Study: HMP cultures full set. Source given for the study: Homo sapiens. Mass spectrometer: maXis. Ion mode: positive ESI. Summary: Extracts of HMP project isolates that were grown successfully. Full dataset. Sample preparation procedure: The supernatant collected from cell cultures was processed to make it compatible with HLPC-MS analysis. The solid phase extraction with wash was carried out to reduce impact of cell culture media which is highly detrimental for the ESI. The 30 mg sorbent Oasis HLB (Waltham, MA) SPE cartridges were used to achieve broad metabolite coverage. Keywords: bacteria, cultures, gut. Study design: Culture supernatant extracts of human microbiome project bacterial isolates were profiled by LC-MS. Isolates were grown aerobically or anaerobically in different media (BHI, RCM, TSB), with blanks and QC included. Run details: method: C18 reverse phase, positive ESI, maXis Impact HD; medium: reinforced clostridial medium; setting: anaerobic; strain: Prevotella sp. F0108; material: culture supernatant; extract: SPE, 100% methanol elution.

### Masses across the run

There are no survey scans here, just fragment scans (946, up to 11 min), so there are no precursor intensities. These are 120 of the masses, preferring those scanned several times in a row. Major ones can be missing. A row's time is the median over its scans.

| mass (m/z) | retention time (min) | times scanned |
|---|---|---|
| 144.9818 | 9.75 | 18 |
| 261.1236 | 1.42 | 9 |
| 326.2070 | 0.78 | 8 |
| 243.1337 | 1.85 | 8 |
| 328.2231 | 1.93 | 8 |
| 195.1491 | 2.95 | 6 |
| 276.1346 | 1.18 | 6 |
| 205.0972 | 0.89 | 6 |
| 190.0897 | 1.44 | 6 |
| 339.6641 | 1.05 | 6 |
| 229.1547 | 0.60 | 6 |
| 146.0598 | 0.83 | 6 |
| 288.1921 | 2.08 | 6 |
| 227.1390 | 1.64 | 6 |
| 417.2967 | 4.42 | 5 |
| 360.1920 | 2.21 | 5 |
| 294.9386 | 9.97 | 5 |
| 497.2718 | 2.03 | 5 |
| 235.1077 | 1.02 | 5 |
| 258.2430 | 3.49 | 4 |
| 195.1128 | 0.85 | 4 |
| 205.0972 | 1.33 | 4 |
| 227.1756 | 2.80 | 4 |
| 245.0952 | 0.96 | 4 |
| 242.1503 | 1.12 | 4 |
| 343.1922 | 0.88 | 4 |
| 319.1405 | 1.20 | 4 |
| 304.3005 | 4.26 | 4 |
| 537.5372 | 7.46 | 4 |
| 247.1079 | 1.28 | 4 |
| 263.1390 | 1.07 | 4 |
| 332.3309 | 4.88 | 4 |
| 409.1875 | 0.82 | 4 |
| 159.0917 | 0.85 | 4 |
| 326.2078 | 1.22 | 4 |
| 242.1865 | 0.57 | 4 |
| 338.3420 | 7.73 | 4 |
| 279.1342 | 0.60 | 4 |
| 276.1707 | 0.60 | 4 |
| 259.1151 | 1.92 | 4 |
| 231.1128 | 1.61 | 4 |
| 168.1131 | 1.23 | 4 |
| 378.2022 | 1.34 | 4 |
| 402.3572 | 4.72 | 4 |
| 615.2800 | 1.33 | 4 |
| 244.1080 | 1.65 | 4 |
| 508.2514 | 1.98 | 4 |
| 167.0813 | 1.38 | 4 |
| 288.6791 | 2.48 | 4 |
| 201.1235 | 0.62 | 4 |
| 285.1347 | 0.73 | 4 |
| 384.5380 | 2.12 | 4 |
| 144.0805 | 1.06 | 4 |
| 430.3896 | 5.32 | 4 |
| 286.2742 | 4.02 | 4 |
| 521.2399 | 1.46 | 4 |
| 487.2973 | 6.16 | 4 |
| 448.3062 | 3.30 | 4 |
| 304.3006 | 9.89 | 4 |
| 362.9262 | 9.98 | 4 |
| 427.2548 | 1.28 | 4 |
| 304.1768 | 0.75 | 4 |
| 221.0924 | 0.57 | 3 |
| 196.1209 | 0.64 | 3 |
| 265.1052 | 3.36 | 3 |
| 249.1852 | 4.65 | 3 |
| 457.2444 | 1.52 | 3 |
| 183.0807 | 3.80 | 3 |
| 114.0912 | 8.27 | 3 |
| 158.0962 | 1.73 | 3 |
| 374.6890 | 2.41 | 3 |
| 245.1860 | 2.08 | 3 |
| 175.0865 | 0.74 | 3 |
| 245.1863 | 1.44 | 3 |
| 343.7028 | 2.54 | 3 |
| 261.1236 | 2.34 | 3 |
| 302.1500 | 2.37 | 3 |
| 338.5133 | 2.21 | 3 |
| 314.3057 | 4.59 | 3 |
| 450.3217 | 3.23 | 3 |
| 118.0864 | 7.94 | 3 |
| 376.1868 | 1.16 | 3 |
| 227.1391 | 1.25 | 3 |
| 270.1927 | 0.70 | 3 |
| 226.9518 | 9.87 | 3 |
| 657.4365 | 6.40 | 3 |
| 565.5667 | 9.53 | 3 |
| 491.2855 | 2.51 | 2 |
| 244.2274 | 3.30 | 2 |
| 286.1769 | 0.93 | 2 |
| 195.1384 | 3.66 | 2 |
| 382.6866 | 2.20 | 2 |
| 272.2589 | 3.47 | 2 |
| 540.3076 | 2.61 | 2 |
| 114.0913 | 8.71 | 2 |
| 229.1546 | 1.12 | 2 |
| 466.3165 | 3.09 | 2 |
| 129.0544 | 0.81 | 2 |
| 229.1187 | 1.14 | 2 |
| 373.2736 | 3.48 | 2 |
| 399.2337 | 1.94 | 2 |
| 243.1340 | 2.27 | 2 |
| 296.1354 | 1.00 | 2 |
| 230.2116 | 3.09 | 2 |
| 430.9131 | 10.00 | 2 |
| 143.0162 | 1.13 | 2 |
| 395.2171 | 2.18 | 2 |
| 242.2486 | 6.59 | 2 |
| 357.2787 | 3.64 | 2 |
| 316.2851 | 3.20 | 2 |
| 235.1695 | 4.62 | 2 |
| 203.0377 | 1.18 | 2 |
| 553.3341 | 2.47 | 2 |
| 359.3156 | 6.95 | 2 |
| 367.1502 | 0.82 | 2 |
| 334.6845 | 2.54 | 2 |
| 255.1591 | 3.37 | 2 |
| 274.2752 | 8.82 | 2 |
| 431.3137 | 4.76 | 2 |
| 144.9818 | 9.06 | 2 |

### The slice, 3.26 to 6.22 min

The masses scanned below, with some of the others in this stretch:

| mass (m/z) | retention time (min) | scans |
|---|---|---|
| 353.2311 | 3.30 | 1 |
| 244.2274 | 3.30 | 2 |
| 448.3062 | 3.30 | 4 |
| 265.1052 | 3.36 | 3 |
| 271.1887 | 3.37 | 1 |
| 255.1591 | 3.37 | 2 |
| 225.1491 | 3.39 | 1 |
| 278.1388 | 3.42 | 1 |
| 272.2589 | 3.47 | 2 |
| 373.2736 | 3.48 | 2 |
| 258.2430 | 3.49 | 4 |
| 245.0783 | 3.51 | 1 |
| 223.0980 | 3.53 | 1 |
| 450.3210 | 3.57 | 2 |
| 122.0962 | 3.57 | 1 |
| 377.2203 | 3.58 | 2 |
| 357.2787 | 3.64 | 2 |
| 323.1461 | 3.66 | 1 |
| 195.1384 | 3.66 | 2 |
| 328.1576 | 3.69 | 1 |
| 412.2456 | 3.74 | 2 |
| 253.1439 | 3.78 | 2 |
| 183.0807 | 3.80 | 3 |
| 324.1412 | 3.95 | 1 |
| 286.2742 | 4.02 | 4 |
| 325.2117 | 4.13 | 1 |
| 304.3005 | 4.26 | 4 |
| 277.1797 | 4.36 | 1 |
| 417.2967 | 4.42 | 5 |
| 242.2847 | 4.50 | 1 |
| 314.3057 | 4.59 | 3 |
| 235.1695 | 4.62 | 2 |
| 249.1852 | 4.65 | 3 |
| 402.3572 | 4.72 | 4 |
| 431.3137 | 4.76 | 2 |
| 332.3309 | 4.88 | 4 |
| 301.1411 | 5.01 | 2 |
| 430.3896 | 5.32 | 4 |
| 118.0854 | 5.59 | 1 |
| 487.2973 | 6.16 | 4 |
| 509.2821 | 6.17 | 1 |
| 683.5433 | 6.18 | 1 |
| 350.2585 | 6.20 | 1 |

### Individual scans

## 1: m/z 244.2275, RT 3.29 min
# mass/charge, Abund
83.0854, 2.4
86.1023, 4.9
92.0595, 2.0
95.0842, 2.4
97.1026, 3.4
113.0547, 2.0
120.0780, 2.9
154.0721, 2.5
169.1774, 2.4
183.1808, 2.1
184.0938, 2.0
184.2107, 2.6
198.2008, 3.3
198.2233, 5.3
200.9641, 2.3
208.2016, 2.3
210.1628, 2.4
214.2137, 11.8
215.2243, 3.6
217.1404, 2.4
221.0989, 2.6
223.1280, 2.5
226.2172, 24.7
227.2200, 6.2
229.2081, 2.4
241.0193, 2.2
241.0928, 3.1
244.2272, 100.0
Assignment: Ion C14H30NO2+, likely [M+H]+ of C14H29NO2; structure open.

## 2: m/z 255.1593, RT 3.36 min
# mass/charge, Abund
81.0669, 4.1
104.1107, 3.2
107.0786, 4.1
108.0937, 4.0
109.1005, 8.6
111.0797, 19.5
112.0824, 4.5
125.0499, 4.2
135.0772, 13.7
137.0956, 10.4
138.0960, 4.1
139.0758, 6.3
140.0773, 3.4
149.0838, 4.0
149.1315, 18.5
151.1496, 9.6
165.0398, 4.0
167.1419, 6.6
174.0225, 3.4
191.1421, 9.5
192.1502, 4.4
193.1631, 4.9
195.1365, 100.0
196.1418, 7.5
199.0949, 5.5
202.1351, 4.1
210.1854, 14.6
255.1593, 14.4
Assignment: Ion C14H23O4+, likely [M+H]+ of C14H22O4; structure open. Confidence 0.79.
Fragment ions:
- 255.1593 = precursor
- 195.1365 = C12H19O2+ (C2H4O2 lost)
- 191.1421 = C13H19O+ (CH2O2 + H2O lost)
- 167.1419 = C11H19O+ (C3H4O3 lost)
- 149.1315 = C11H17+
- 139.0758 = C8H11O2+
- 137.0956 = C9H13O+
- 111.0797 = C7H11O+
- 109.1005 = C8H13+

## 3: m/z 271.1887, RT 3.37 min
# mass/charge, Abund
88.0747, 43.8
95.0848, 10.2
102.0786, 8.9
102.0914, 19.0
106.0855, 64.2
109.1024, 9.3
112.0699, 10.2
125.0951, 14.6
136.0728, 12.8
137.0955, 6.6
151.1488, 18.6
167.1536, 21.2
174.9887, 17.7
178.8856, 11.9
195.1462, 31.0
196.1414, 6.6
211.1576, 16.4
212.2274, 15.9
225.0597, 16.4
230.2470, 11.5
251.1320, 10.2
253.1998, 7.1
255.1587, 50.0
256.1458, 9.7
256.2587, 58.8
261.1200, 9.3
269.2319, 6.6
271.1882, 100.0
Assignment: Low-mass fragments fit 106.0855 C4H12NO2+. Formula: undetermined. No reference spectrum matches.

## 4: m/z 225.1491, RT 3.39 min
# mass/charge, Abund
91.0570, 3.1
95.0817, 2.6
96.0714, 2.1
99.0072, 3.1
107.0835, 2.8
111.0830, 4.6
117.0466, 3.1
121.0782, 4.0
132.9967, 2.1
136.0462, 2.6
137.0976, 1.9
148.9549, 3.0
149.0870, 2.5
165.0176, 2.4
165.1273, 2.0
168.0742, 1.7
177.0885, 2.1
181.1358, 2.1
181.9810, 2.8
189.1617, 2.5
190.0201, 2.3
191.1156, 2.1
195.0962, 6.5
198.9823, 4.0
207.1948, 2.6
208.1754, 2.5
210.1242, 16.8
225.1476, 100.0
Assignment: Tentative composition C13H21O3+. This scan alone may not settle the call.

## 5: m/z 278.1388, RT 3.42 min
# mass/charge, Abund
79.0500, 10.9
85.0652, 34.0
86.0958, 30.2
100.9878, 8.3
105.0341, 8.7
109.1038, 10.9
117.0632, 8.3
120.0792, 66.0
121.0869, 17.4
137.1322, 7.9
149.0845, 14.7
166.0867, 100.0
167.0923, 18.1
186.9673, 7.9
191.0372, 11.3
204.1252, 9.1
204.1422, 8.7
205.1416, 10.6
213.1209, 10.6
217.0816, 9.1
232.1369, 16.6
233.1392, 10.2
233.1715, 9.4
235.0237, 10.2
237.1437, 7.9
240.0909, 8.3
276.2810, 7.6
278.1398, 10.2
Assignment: Ion C15H20NO4+, likely [M+H]+ of C15H19NO4; structure open. Confidence 0.97. Likely class: Carboxylic acids and derivatives.
Fragment ions:
- 278.1398 = precursor
- 233.1392 = C14H19NO2+•
- 166.0867 = C9H12NO2+
- 149.0845 = C9H11NO+•
- 137.1322 = C10H17+
- 121.0869 = C5H13O3+
- 105.0341 = C7H5O+
- 100.9878 = C3HO4+
- 86.0958 = C5H12N+
- 85.0652 = C5H9O+

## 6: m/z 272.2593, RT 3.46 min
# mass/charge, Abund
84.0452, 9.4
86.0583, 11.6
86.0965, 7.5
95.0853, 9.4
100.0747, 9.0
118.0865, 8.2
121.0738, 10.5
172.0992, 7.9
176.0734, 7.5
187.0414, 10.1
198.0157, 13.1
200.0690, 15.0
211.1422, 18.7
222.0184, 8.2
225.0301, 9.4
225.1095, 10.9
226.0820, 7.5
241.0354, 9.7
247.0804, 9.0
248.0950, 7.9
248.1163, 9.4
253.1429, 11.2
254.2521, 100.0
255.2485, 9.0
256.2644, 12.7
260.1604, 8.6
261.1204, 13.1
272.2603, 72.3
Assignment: Composition C16H34NO2+; not identified further.

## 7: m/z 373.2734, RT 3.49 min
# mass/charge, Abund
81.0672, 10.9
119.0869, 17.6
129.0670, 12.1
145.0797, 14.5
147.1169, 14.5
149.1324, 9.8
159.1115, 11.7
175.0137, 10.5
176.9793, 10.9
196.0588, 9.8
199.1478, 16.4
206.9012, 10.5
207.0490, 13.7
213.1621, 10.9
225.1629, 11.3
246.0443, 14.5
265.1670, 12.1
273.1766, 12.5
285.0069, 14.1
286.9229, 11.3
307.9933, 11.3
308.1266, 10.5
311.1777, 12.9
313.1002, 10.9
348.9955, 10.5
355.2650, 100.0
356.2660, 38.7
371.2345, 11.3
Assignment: Composition C24H37O3+; not identified further. Some main peaks are unassigned, so the spectrum may be mixed.

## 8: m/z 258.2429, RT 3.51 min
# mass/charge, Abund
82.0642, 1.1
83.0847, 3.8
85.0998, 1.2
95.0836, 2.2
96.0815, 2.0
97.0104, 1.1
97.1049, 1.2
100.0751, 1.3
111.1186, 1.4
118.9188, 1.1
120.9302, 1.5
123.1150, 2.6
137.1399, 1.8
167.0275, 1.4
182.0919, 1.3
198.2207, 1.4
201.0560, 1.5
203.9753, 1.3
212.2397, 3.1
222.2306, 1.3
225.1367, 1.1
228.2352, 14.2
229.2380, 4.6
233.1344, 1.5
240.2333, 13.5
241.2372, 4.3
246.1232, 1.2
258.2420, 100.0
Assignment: Composition C15H32NO2+; not identified further. This scan alone may not settle the call.

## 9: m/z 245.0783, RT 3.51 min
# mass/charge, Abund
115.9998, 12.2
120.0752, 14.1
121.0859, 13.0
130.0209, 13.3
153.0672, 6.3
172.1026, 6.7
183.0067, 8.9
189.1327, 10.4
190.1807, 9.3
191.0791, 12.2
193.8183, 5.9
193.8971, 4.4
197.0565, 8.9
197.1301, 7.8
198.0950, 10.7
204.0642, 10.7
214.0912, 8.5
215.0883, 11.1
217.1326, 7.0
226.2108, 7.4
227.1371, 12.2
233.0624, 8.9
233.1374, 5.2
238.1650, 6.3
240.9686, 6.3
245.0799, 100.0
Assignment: Tentative composition C12H14NaO4+. This scan alone may not settle the call.

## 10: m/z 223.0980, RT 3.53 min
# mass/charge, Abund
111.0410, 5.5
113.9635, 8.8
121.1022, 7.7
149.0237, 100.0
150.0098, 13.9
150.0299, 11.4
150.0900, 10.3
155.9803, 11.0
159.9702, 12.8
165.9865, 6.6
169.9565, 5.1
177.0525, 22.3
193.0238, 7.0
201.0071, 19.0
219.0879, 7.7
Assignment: Ion C12H15O4+, likely [M+H]+ of C12H14O4; structure open.

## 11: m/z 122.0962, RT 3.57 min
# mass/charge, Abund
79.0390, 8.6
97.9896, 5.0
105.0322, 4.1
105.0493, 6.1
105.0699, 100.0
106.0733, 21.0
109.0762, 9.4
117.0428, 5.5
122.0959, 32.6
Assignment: Composition C8H12N+; not identified further. This scan alone may not settle the call. Confidence 0.93.
Fragment ions:
- 122.0959 = precursor
- 105.0699 = C8H9+ (NH3 lost)

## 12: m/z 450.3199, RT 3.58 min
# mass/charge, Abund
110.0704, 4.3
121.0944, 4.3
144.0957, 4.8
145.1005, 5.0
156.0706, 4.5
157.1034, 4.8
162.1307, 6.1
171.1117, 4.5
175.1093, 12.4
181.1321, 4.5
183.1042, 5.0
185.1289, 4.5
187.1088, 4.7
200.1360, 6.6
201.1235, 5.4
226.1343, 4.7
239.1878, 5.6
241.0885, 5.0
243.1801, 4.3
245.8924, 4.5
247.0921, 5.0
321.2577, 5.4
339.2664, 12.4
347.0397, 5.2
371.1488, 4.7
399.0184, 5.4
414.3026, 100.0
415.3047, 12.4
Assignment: Ion C26H44NO5+, likely [M+H]+ of C26H43NO5; structure open. Confidence 0.95. Likely class: Steroids and steroid derivatives.
Fragment ions:
- 414.3026 = C26H40NO3+ (2 H2O lost)
- 339.2664 = C24H35O+
- 321.2577 = C24H33+
- 145.1005 = C11H13+

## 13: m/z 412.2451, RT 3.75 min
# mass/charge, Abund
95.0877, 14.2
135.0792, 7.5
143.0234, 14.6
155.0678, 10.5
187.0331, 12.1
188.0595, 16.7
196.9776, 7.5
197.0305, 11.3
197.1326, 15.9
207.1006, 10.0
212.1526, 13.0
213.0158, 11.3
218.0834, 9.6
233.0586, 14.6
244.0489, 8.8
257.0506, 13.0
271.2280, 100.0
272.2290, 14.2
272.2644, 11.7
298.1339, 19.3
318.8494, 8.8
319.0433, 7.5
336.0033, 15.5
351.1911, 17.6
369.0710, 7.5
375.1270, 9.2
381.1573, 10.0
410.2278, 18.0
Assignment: Level 3: LPE 13:0 | C18H38NO7P | [M+H]+.
Fragment ions:
- 351.1911 = C16H32O6P+ (C2H7NO lost)
- 298.1339 = C15H23O4P+•
- 271.2280 = C16H31O3+
- 213.0158 = C5H10O7P+
- 207.1006 = C12H15O3+
- 197.1326 = C15H17+
- 135.0792 = C9H11O+

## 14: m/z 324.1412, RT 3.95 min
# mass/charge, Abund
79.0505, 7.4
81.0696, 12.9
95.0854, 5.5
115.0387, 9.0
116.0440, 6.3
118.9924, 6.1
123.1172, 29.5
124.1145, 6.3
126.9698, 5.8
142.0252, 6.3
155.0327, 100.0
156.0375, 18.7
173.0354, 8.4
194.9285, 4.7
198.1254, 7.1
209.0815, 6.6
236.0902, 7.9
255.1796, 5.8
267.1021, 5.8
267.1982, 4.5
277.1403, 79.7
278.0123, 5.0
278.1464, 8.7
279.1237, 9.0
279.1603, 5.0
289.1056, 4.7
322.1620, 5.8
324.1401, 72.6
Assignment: Ion C14H23NNaO6+, likely [M+Na]+ of C14H23NO6; structure open. Confidence 0.92. Likely class: Fatty Acyls.
Fragment ions:
- 324.1401 = precursor
- 209.0815 = C11H13O4+
- 198.1254 = C12H17NNa+
- 123.1172 = C9H15+
- 115.0387 = C5H7O3+
- 95.0854 = C7H11+
- 81.0696 = C6H9+

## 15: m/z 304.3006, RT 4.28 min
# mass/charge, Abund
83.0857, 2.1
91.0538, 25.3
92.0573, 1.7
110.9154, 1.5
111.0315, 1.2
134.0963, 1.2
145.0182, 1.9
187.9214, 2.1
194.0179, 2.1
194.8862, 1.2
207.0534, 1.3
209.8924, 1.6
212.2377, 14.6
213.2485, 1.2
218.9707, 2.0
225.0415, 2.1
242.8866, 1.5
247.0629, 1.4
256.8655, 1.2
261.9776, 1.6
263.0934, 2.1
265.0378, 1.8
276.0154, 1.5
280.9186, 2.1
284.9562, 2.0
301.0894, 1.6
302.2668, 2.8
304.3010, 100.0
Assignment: Composition C21H38N+; not identified further. Confidence 1.00. Likely class: Benzene and substituted derivatives.
Fragment ions:
- 304.3010 = precursor
- 212.2377 = C14H30N+ (C7H8 lost)
- 134.0963 = C9H12N+
- 91.0538 = C7H7+
- 83.0857 = C6H11+

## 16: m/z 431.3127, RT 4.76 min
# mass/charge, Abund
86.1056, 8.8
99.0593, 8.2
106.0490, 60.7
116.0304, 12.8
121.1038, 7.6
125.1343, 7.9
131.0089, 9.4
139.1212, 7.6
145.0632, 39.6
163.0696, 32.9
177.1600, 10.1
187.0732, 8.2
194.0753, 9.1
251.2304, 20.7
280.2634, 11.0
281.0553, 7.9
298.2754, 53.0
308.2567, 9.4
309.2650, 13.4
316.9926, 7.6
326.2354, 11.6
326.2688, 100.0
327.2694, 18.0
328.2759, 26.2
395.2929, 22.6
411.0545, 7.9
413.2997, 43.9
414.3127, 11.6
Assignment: Ion C22H43N2O6+, likely [M+H]+ of C22H42N2O6; structure open. Confidence 0.94.
Fragment ions:
- 413.2997 = C22H41N2O5+ (H2O lost)
- 395.2929 = C22H39N2O4+ (2 H2O lost)
- 326.2688 = C19H36NO3+
- 326.2354 = C21H30N2O+•
- 308.2567 = C19H34NO2+
- 298.2754 = C18H36NO2+
- 280.2634 = C18H34NO+
- 177.1600 = C8H21N2O2+
- 131.0089 = C3H3N2O4+
- 106.0490 = C3H8NO3+
Chance of each structure for C22H42N2O6 [M+H]+:
- N-3-hydroxy-13-methyl-hexadecanoyl glycyl-serine, CC(C)CCCCCCCCCCCC(O)CC(=O)NCC(=O)NC(CO)C(=O)O: 46%
- CCCCCCCCCCCCCCC(O)CC(=O)NCC(=O)NC(CO)C(=O)O (in silico): 4%
- other: 50%

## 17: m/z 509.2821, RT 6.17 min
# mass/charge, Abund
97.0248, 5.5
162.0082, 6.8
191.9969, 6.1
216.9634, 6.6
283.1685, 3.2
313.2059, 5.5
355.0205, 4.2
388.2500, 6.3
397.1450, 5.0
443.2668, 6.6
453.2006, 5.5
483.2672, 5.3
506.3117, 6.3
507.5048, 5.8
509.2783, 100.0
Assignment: Tentative composition C29H43NaO4P+. This ion alone may not settle the call.

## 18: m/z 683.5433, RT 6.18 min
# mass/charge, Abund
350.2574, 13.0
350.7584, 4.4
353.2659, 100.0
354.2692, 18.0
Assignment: Composition C38H76NaO8+; not identified further. Confidence 0.99.

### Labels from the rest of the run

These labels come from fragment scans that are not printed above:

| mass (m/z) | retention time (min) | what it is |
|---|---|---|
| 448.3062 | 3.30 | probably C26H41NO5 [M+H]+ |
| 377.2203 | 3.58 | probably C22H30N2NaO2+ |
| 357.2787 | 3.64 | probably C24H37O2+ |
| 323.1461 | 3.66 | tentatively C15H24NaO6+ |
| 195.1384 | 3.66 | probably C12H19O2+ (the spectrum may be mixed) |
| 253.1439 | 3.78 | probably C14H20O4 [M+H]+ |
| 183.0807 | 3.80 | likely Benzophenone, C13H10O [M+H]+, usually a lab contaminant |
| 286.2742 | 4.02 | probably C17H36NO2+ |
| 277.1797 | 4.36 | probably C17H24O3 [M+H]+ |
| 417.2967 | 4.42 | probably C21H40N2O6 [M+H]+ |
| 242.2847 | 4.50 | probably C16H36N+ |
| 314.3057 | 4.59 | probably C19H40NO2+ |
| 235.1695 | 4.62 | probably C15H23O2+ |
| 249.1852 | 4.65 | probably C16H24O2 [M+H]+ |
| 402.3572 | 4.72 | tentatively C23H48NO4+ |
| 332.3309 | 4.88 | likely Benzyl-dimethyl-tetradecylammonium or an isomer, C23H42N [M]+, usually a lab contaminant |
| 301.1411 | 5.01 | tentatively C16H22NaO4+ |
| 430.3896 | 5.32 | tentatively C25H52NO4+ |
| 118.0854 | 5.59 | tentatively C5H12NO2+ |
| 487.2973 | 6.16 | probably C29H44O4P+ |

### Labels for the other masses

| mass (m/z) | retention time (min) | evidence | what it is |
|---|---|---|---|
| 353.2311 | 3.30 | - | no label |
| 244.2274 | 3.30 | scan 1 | probably C14H29NO2 [M+H]+ |
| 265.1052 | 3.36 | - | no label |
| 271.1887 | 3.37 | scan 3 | no label |
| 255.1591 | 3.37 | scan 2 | probably C14H22O4 [M+H]+ |
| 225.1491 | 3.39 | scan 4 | tentatively C13H21O3+ |
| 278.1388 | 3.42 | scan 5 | probably C15H19NO4 [M+H]+ |
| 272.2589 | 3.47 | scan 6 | probably C16H34NO2+ |
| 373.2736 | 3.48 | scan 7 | probably C24H37O3+ (the spectrum may be mixed) |
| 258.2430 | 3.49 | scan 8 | probably C15H32NO2+ |
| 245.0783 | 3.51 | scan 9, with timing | probably [M+Na]+ of the molecule that gives 223.0980 (C12H14O4) |
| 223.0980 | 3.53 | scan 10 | probably C12H14O4 [M+H]+ |
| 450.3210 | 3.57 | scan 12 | probably C26H43NO5 [M+H]+ |
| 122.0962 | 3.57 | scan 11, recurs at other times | probably C8H12N+ (perhaps background, or a peak's tail) |
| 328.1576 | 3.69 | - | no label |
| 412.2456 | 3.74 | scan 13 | LPE 13:0, C18H38NO7P [M+H]+ |
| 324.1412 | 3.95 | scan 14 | probably C14H23NO6 [M+Na]+ |
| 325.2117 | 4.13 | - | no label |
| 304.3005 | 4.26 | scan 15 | C21H38N+ |
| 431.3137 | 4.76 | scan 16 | probably C22H42N2O6 [M+H]+ |
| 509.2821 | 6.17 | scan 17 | tentatively C29H43NaO4P+ |
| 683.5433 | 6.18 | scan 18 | C38H76NaO8+ |
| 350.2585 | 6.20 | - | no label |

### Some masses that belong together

- At 3.53 min, 2 masses probably come from one molecule, C12H14O4: 223.0980 [M+H]+ and 245.0783 [M+Na]+.